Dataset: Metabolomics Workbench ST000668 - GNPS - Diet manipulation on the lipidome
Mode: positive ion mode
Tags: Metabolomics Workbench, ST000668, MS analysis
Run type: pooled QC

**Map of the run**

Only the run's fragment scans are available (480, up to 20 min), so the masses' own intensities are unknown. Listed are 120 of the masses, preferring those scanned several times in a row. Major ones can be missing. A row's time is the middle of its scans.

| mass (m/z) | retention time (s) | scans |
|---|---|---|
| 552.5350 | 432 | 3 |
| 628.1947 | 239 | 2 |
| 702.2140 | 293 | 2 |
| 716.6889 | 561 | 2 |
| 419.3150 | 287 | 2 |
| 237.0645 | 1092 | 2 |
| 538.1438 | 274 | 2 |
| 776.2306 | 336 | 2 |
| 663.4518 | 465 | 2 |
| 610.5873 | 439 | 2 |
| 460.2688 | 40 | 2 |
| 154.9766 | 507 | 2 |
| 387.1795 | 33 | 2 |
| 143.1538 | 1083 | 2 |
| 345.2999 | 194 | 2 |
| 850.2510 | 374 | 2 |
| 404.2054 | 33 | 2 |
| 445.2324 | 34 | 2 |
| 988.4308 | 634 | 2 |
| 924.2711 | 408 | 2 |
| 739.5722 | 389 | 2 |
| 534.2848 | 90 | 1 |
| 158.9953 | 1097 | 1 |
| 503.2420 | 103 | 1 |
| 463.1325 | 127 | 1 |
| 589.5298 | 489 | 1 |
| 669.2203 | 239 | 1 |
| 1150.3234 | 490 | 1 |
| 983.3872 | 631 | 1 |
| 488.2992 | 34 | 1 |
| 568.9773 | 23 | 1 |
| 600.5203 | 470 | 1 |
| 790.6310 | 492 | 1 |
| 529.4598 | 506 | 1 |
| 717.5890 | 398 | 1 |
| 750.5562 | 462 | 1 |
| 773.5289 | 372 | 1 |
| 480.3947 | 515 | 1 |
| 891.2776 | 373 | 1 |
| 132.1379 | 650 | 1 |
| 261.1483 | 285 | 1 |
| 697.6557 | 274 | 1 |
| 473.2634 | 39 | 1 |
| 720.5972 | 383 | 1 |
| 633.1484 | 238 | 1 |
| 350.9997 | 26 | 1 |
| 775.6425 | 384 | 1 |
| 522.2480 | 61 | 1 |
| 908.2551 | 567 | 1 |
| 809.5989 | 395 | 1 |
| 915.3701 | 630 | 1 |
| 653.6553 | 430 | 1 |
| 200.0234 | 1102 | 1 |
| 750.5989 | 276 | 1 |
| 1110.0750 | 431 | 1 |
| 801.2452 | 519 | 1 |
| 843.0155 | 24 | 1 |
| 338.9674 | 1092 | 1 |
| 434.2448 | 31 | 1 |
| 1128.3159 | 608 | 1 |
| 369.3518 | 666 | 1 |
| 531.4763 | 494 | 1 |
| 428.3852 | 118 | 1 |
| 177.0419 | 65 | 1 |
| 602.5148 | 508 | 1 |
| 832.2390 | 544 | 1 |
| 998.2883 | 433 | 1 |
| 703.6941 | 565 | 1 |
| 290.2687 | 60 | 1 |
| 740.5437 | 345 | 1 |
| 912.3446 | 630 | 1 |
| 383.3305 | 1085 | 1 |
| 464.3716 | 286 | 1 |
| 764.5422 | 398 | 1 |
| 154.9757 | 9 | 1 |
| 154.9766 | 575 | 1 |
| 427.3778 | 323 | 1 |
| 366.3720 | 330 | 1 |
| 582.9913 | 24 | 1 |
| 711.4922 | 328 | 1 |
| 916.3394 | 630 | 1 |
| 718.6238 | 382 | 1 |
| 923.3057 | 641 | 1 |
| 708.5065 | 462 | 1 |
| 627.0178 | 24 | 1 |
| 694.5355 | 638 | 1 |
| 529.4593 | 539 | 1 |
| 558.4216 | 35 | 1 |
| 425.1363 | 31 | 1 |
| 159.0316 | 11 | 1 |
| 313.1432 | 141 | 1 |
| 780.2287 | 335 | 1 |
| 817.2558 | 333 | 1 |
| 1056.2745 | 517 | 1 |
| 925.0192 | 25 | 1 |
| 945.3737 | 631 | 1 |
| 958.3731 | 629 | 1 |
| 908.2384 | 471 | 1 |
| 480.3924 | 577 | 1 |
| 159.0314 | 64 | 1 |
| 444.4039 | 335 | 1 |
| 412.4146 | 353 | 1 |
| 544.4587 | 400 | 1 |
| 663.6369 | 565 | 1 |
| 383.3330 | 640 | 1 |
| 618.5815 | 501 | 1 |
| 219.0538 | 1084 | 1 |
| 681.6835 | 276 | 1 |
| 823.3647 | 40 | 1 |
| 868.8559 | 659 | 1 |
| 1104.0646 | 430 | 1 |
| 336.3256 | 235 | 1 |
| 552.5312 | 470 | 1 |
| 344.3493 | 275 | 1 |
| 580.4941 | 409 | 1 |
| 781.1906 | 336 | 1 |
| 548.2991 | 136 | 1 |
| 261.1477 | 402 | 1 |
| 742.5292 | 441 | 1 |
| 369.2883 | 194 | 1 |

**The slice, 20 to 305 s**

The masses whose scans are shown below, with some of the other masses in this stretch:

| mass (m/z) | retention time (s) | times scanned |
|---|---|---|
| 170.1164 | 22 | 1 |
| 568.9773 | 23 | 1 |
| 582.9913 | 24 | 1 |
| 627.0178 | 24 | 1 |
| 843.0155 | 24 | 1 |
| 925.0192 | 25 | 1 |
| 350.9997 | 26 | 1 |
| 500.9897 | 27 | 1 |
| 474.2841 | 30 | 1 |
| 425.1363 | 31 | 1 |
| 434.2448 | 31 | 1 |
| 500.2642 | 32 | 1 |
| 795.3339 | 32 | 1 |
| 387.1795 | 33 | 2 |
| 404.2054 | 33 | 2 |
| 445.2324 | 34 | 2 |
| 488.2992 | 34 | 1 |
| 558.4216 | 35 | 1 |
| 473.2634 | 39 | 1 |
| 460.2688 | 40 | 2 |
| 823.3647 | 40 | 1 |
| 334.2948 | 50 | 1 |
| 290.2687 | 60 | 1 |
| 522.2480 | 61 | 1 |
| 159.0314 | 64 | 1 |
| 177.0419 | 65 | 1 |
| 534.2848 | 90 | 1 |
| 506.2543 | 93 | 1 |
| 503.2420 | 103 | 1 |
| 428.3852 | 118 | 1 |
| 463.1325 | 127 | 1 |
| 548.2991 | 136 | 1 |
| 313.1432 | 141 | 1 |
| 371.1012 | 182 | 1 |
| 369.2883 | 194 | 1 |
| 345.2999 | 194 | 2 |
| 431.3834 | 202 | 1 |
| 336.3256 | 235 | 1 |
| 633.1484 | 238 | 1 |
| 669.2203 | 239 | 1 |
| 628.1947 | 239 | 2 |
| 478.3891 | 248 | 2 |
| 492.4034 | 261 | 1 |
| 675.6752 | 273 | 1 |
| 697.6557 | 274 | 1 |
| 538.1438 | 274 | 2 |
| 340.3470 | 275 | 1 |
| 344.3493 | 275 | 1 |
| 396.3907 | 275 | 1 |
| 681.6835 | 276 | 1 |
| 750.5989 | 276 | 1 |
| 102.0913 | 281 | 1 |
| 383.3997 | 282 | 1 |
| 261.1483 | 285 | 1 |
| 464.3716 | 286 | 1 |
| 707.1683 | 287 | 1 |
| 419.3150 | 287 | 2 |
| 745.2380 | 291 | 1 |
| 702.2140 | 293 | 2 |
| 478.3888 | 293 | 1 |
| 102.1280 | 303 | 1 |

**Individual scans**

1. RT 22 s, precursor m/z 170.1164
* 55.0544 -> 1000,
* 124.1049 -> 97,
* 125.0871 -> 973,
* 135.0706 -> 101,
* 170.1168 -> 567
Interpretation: Best ion formula, uncertain: C9H16NO2+.

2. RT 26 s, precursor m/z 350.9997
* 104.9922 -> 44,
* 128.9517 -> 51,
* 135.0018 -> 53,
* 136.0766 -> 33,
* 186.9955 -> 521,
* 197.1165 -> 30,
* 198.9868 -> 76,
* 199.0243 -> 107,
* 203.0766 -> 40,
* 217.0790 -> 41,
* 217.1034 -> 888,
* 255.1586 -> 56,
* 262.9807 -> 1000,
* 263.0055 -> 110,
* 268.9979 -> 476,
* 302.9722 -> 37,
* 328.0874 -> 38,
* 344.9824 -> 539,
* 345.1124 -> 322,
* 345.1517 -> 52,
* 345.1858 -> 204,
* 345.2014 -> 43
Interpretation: Reads as salt cluster ion (C8H12O8Na5+). This scan alone may not settle the call. (p = 0.86)

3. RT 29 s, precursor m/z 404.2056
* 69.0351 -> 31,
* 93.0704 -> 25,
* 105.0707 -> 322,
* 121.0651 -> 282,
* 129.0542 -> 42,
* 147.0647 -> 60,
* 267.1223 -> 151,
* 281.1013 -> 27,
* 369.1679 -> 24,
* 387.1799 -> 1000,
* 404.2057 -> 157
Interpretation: Likely formula C22H26O6 ([M+NH4]+, ion C22H30NO6+). (p = 0.99).
Fragment ions:
- 105.0707: C8H9+
- 121.0651: C8H9O+
- 129.0542: C6H9O3+
- 147.0647: C6H11O4+
- 267.1223: C14H19O5+
- 387.1799: C22H27O6+ (NH3 lost)
- 404.2057: C22H30NO6+ precursor
Possible structures for C22H26O6 [M+NH4]+ (probability):
- Cc1ccc(C2OC3COC(c4ccc(C)cc4)OC3C(C(O)CO)O2)cc1 (47%)
- Cc1cccc(C2OC3COC(c4cccc(C)c4)OC3C(C(O)CO)O2)c1 (6%)
- Cc1ccccc1C1OC2COC(c3ccccc3C)OC2C(C(O)CO)O1 (5%)
- Cc1ccc(C2OCC(C3OC(c4ccc(C)cc4)OC3C(O)CO)O2)cc1 (4%)
- none of these (38%)

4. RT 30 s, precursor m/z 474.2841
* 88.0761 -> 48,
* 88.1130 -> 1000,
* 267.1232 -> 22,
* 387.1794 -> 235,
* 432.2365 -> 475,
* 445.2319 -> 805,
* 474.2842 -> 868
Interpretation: Losses from the precursor: C3H6 to 432.2365. Fragments with one fitting formula: 88.1130 C5H14N+.

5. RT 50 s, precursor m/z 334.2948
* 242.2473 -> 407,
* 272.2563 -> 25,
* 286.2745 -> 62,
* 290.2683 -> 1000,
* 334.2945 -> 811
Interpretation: Composition C18H40NO4+; not identified further. (p = 0.90). Class: Organonitrogen compounds.
Fragment ions:
- 242.2473: C15H32NO+ (C3H8O3 lost)
- 286.2745: C17H36NO2+ (CH4O2 lost)
- 290.2683: C16H36NO3+ (C2H4O lost)
- 334.2945: C18H40NO4+ precursor
Possible structures for C18H40NO4 [M]+ (probability):
- CCCCCCCCCCCC[N+](CCO)(CCO)CC(O)O (in silico) (10%)
- none of these (90%)

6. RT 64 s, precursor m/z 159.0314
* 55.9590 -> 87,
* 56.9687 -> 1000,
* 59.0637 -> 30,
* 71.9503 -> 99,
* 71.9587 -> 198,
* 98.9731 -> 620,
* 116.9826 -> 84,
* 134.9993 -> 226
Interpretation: Reads as inorganic or metal-containing ion. (p = 0.80)

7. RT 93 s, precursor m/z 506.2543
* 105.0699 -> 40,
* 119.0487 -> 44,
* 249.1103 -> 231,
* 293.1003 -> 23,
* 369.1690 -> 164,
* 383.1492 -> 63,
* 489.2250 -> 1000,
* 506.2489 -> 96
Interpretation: Best ion formula, uncertain: C30H36NO6+. (p = 0.57).
Fragment ions:
- 105.0699: C8H9+
- 119.0487: C8H7O+
- 249.1103: C14H17O4+
- 369.1690: C22H25O5+
- 383.1492: C22H23O6+
- 489.2250: C30H33O6+ (NH3 lost)
- 506.2489: C30H36NO6+ precursor

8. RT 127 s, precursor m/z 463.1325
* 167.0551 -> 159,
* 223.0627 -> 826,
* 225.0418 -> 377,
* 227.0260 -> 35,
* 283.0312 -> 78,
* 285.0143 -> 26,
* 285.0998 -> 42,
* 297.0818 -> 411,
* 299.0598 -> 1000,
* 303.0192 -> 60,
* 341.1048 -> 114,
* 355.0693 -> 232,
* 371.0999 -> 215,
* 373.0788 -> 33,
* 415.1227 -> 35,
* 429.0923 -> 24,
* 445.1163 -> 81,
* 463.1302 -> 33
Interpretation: Reads as siloxane background ion. (p = 0.93)

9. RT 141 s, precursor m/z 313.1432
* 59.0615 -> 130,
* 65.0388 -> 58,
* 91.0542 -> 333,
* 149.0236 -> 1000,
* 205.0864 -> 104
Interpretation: [M+H]+ of C19H20O4; probably Benzyl butyl phthalate, CCCCOC(=O)c1ccccc1C(=O)OCc1ccccc1 or a near isomer. (p = 0.80). Class: Benzene and substituted derivatives.
Fragment ions:
- 65.0388: C5H5+
- 91.0542: C7H7+
- 149.0236: C8H5O3+
- 205.0864: C12H13O3+
Possible structures for C19H20O4 [M+H]+ (probability):
- Benzyl butyl phthalate, CCCCOC(=O)c1ccccc1C(=O)OCc1ccccc1 (44%)
- none of these (56%)

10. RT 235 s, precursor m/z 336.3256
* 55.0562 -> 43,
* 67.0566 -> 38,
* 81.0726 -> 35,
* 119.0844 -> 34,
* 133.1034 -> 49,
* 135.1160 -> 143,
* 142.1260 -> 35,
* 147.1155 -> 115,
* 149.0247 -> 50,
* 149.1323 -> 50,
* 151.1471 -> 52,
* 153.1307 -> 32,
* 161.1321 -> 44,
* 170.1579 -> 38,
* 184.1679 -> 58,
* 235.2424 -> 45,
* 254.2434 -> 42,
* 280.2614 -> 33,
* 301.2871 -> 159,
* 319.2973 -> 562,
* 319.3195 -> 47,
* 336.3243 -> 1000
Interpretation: Best ion formula, uncertain: C22H42NO+. (p = 0.70).
Fragment ions:
- 119.0844: C9H11+
- 135.1160: C10H15+
- 147.1155: C11H15+
- 149.1323: C11H17+
- 151.1471: C11H19+
- 161.1321: C12H17+
- 184.1679: C11H22NO+
- 235.2424: C17H31+
- 280.2614: C18H34NO+ (C4H8 lost)
- 301.2871: C22H37+ (H2O + NH3 lost)
- 319.2973: C22H39O+ (NH3 lost)
- 336.3243: C22H42NO+ precursor

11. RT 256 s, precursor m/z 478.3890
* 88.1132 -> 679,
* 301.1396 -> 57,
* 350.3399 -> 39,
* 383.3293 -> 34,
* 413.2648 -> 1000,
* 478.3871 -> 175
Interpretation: Best ion formula, uncertain: C29H52NO4+. This scan alone may not settle the call. Much of the strong signal is not assigned to this ion.

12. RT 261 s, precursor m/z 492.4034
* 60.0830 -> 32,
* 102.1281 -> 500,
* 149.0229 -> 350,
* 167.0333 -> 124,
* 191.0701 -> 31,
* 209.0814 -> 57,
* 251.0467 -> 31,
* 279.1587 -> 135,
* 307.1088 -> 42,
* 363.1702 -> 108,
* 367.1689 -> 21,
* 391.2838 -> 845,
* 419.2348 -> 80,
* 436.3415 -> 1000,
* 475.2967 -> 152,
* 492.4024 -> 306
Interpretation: Best ion formula, uncertain: C30H54NO4+. (p = 0.79).
Fragment ions:
- 102.1281: C6H16N+
- 149.0229: C8H5O3+
- 167.0333: C8H7O4+
- 209.0814: C11H13O4+
- 279.1587: C16H23O4+
- 391.2838: C24H39O4+
- 436.3415: C26H46NO4+ (C4H8 lost)
- 492.4024: C30H54NO4+ precursor

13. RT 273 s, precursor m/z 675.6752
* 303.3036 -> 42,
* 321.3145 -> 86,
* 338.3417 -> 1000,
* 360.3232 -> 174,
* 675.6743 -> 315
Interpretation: Composition C44H87N2O2+; not identified further. (p = 0.98). Class: Fatty Acyls.
Fragment ions:
- 303.3036: C22H39+
- 321.3145: C22H41O+
- 338.3417: C22H44NO+
- 360.3232: C24H42NO+
- 675.6743: C44H87N2O2+ precursor

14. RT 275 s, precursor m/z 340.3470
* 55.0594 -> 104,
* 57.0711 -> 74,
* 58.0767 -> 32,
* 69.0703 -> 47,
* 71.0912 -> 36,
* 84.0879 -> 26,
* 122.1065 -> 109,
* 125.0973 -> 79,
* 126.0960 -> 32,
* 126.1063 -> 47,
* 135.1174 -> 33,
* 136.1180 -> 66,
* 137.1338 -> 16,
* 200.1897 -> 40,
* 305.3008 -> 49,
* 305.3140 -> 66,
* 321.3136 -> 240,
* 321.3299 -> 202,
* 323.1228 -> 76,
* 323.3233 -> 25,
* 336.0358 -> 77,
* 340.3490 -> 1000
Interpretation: Fragments with one fitting formula: 137.1338 C10H17+, 135.1174 C10H15+, 125.0973 C8H13O+, 69.0703 C5H9+, 57.0711 C4H9+.

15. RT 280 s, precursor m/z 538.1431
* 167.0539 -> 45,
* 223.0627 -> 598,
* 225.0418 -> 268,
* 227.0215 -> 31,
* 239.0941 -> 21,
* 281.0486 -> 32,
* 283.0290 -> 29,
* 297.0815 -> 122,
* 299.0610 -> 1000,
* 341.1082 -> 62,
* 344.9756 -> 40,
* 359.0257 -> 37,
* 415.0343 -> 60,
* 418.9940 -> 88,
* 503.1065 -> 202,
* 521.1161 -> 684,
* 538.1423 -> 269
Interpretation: Reads as siloxane background ion. (p = 0.95)

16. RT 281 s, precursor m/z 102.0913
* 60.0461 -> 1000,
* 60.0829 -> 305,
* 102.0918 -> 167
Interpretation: Best ion formula, uncertain: C5H12NO+. Much of the strong signal is not assigned to this ion.

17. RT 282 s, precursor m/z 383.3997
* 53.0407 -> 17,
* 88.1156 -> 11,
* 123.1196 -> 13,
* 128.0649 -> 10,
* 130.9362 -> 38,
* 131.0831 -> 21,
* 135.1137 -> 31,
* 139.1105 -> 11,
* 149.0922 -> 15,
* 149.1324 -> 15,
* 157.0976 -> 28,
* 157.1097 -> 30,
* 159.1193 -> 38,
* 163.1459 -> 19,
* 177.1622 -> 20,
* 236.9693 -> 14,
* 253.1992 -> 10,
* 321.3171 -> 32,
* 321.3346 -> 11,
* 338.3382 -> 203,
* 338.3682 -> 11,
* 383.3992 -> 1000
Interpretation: Best ion formula, uncertain: C24H51N2O+. This scan alone may not settle the call.

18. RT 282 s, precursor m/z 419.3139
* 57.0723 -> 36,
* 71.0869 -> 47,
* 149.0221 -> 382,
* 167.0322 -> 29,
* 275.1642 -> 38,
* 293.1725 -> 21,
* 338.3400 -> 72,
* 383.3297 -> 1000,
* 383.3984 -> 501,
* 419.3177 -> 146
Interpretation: Composition C26H43O4+; not identified further. This scan alone may not settle the call. Much of the strong signal is not assigned to this ion.

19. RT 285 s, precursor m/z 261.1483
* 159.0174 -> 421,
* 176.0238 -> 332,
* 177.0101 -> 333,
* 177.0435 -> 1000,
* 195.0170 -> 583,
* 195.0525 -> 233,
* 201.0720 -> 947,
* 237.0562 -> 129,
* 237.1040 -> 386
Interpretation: Best ion formula, uncertain: C16H21O3+. This ion alone may not settle the call.

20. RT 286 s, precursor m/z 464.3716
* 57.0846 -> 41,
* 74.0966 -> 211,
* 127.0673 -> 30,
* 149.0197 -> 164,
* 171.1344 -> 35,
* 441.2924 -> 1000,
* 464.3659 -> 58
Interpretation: Best ion formula, uncertain: C28H50NO4+. This scan alone may not settle the call. Much of the strong signal is not assigned to this ion.

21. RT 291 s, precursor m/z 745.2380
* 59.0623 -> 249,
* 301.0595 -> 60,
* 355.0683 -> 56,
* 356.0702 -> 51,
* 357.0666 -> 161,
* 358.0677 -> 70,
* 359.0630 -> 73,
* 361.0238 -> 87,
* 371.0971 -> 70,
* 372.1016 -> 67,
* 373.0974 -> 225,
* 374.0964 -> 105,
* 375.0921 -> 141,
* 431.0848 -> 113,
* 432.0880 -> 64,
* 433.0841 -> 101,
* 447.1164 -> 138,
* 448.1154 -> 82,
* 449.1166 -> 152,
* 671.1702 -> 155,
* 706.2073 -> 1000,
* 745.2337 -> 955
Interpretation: Tentative formulas, best first: C36H41O17+ 0.08.

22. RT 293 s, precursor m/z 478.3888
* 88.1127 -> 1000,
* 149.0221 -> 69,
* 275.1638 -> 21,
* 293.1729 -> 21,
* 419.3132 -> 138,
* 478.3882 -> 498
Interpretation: Best ion formula, uncertain: C29H52NO4+. (p = 0.52).
Fragment ions:
- 88.1127: C5H14N+
- 149.0221: C8H5O3+
- 419.3132: C26H43O4+ (C3H9N lost)
- 478.3882: C29H52NO4+ precursor

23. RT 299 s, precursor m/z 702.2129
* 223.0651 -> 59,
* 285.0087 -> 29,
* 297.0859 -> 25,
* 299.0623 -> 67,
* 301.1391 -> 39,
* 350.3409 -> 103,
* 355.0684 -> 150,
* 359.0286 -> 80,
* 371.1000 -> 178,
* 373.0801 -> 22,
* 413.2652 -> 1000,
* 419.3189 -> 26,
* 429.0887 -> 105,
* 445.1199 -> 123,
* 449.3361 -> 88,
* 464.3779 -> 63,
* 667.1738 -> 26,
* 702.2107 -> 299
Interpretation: Reads as siloxane background ion. This scan alone may not settle the call. (p = 0.93)

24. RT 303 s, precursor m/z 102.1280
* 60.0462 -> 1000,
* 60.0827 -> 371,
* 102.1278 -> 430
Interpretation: Best ion formula, uncertain: C6H16N+. Much of the strong signal is not assigned to this ion.

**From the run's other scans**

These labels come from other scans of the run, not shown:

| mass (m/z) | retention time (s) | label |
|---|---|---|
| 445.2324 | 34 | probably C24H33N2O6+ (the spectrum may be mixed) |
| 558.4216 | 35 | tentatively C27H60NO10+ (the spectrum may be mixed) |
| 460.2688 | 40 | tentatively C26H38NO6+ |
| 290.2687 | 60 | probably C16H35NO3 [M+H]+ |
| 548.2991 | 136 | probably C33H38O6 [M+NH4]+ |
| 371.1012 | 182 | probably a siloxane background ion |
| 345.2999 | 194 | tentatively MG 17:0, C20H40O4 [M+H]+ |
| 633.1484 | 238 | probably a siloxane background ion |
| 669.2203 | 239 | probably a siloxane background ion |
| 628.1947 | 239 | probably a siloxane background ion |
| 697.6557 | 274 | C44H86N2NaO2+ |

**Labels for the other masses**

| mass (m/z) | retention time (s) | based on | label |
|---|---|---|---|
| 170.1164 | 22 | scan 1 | tentatively C9H16NO2+ |
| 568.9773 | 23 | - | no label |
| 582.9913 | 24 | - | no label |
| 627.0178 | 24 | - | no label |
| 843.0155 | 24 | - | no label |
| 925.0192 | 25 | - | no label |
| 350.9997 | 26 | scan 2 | probably a salt cluster ion |
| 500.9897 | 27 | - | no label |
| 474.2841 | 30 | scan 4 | no label |
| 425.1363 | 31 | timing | probably [M+K]+ of the molecule that gives 404.2054 (C22H26O6) |
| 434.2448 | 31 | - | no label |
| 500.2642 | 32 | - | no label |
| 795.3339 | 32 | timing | probably [2M+Na]+ of the molecule that gives 404.2054 (C22H26O6) |
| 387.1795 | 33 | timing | probably [M+H]+ of the molecule that gives 404.2054 (C22H26O6) |
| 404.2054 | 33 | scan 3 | probably C22H26O6 [M+NH4]+ |
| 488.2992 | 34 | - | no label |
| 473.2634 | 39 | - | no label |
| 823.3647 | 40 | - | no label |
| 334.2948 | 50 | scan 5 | C18H40NO4+ |
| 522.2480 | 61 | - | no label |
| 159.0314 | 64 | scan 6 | probably an inorganic or metal-containing ion |
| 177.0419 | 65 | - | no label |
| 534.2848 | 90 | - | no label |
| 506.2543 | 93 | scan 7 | tentatively C30H36NO6+ |
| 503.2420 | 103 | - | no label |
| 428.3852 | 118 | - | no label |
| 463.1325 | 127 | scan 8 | probably a siloxane background ion |
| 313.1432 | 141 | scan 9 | likely Benzyl butyl phthalate or an isomer, C19H20O4 [M+H]+, usually a lab contaminant |
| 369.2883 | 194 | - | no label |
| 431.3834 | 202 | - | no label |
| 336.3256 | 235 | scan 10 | tentatively C22H42NO+ |
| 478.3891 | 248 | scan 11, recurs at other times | tentatively C29H52NO4+ (the spectrum may be mixed) (perhaps background, or a peak's tail) |
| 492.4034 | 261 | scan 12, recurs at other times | tentatively C30H54NO4+ (perhaps background, or a peak's tail) |
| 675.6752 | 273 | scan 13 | C44H87N2O2+ |
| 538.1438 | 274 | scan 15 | probably a siloxane background ion |
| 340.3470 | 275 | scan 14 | no label |
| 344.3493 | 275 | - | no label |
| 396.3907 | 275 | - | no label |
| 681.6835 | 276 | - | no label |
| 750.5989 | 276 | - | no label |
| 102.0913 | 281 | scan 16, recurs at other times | tentatively C5H12NO+ (the spectrum may be mixed) (perhaps background, or a peak's tail) |
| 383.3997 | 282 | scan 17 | tentatively C24H51N2O+ |
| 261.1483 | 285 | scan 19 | tentatively C16H21O3+ |
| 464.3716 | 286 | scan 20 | tentatively C28H50NO4+ (the spectrum may be mixed) |
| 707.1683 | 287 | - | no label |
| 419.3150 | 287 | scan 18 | probably C26H43O4+ (the spectrum may be mixed) |
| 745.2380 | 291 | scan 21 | no label |
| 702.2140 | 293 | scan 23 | probably a siloxane background ion |
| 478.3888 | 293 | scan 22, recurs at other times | tentatively C29H52NO4+ (perhaps background, or a peak's tail) |
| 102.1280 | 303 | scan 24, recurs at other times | tentatively C6H16N+ (the spectrum may be mixed) (perhaps background, or a peak's tail) |

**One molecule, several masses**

- At 33 s, 4 masses probably come from one molecule, C22H26O6: 404.2054 [M+NH4]+, 387.1795 [M+H]+, 425.1363 [M+K]+ and 795.3339 [2M+Na]+.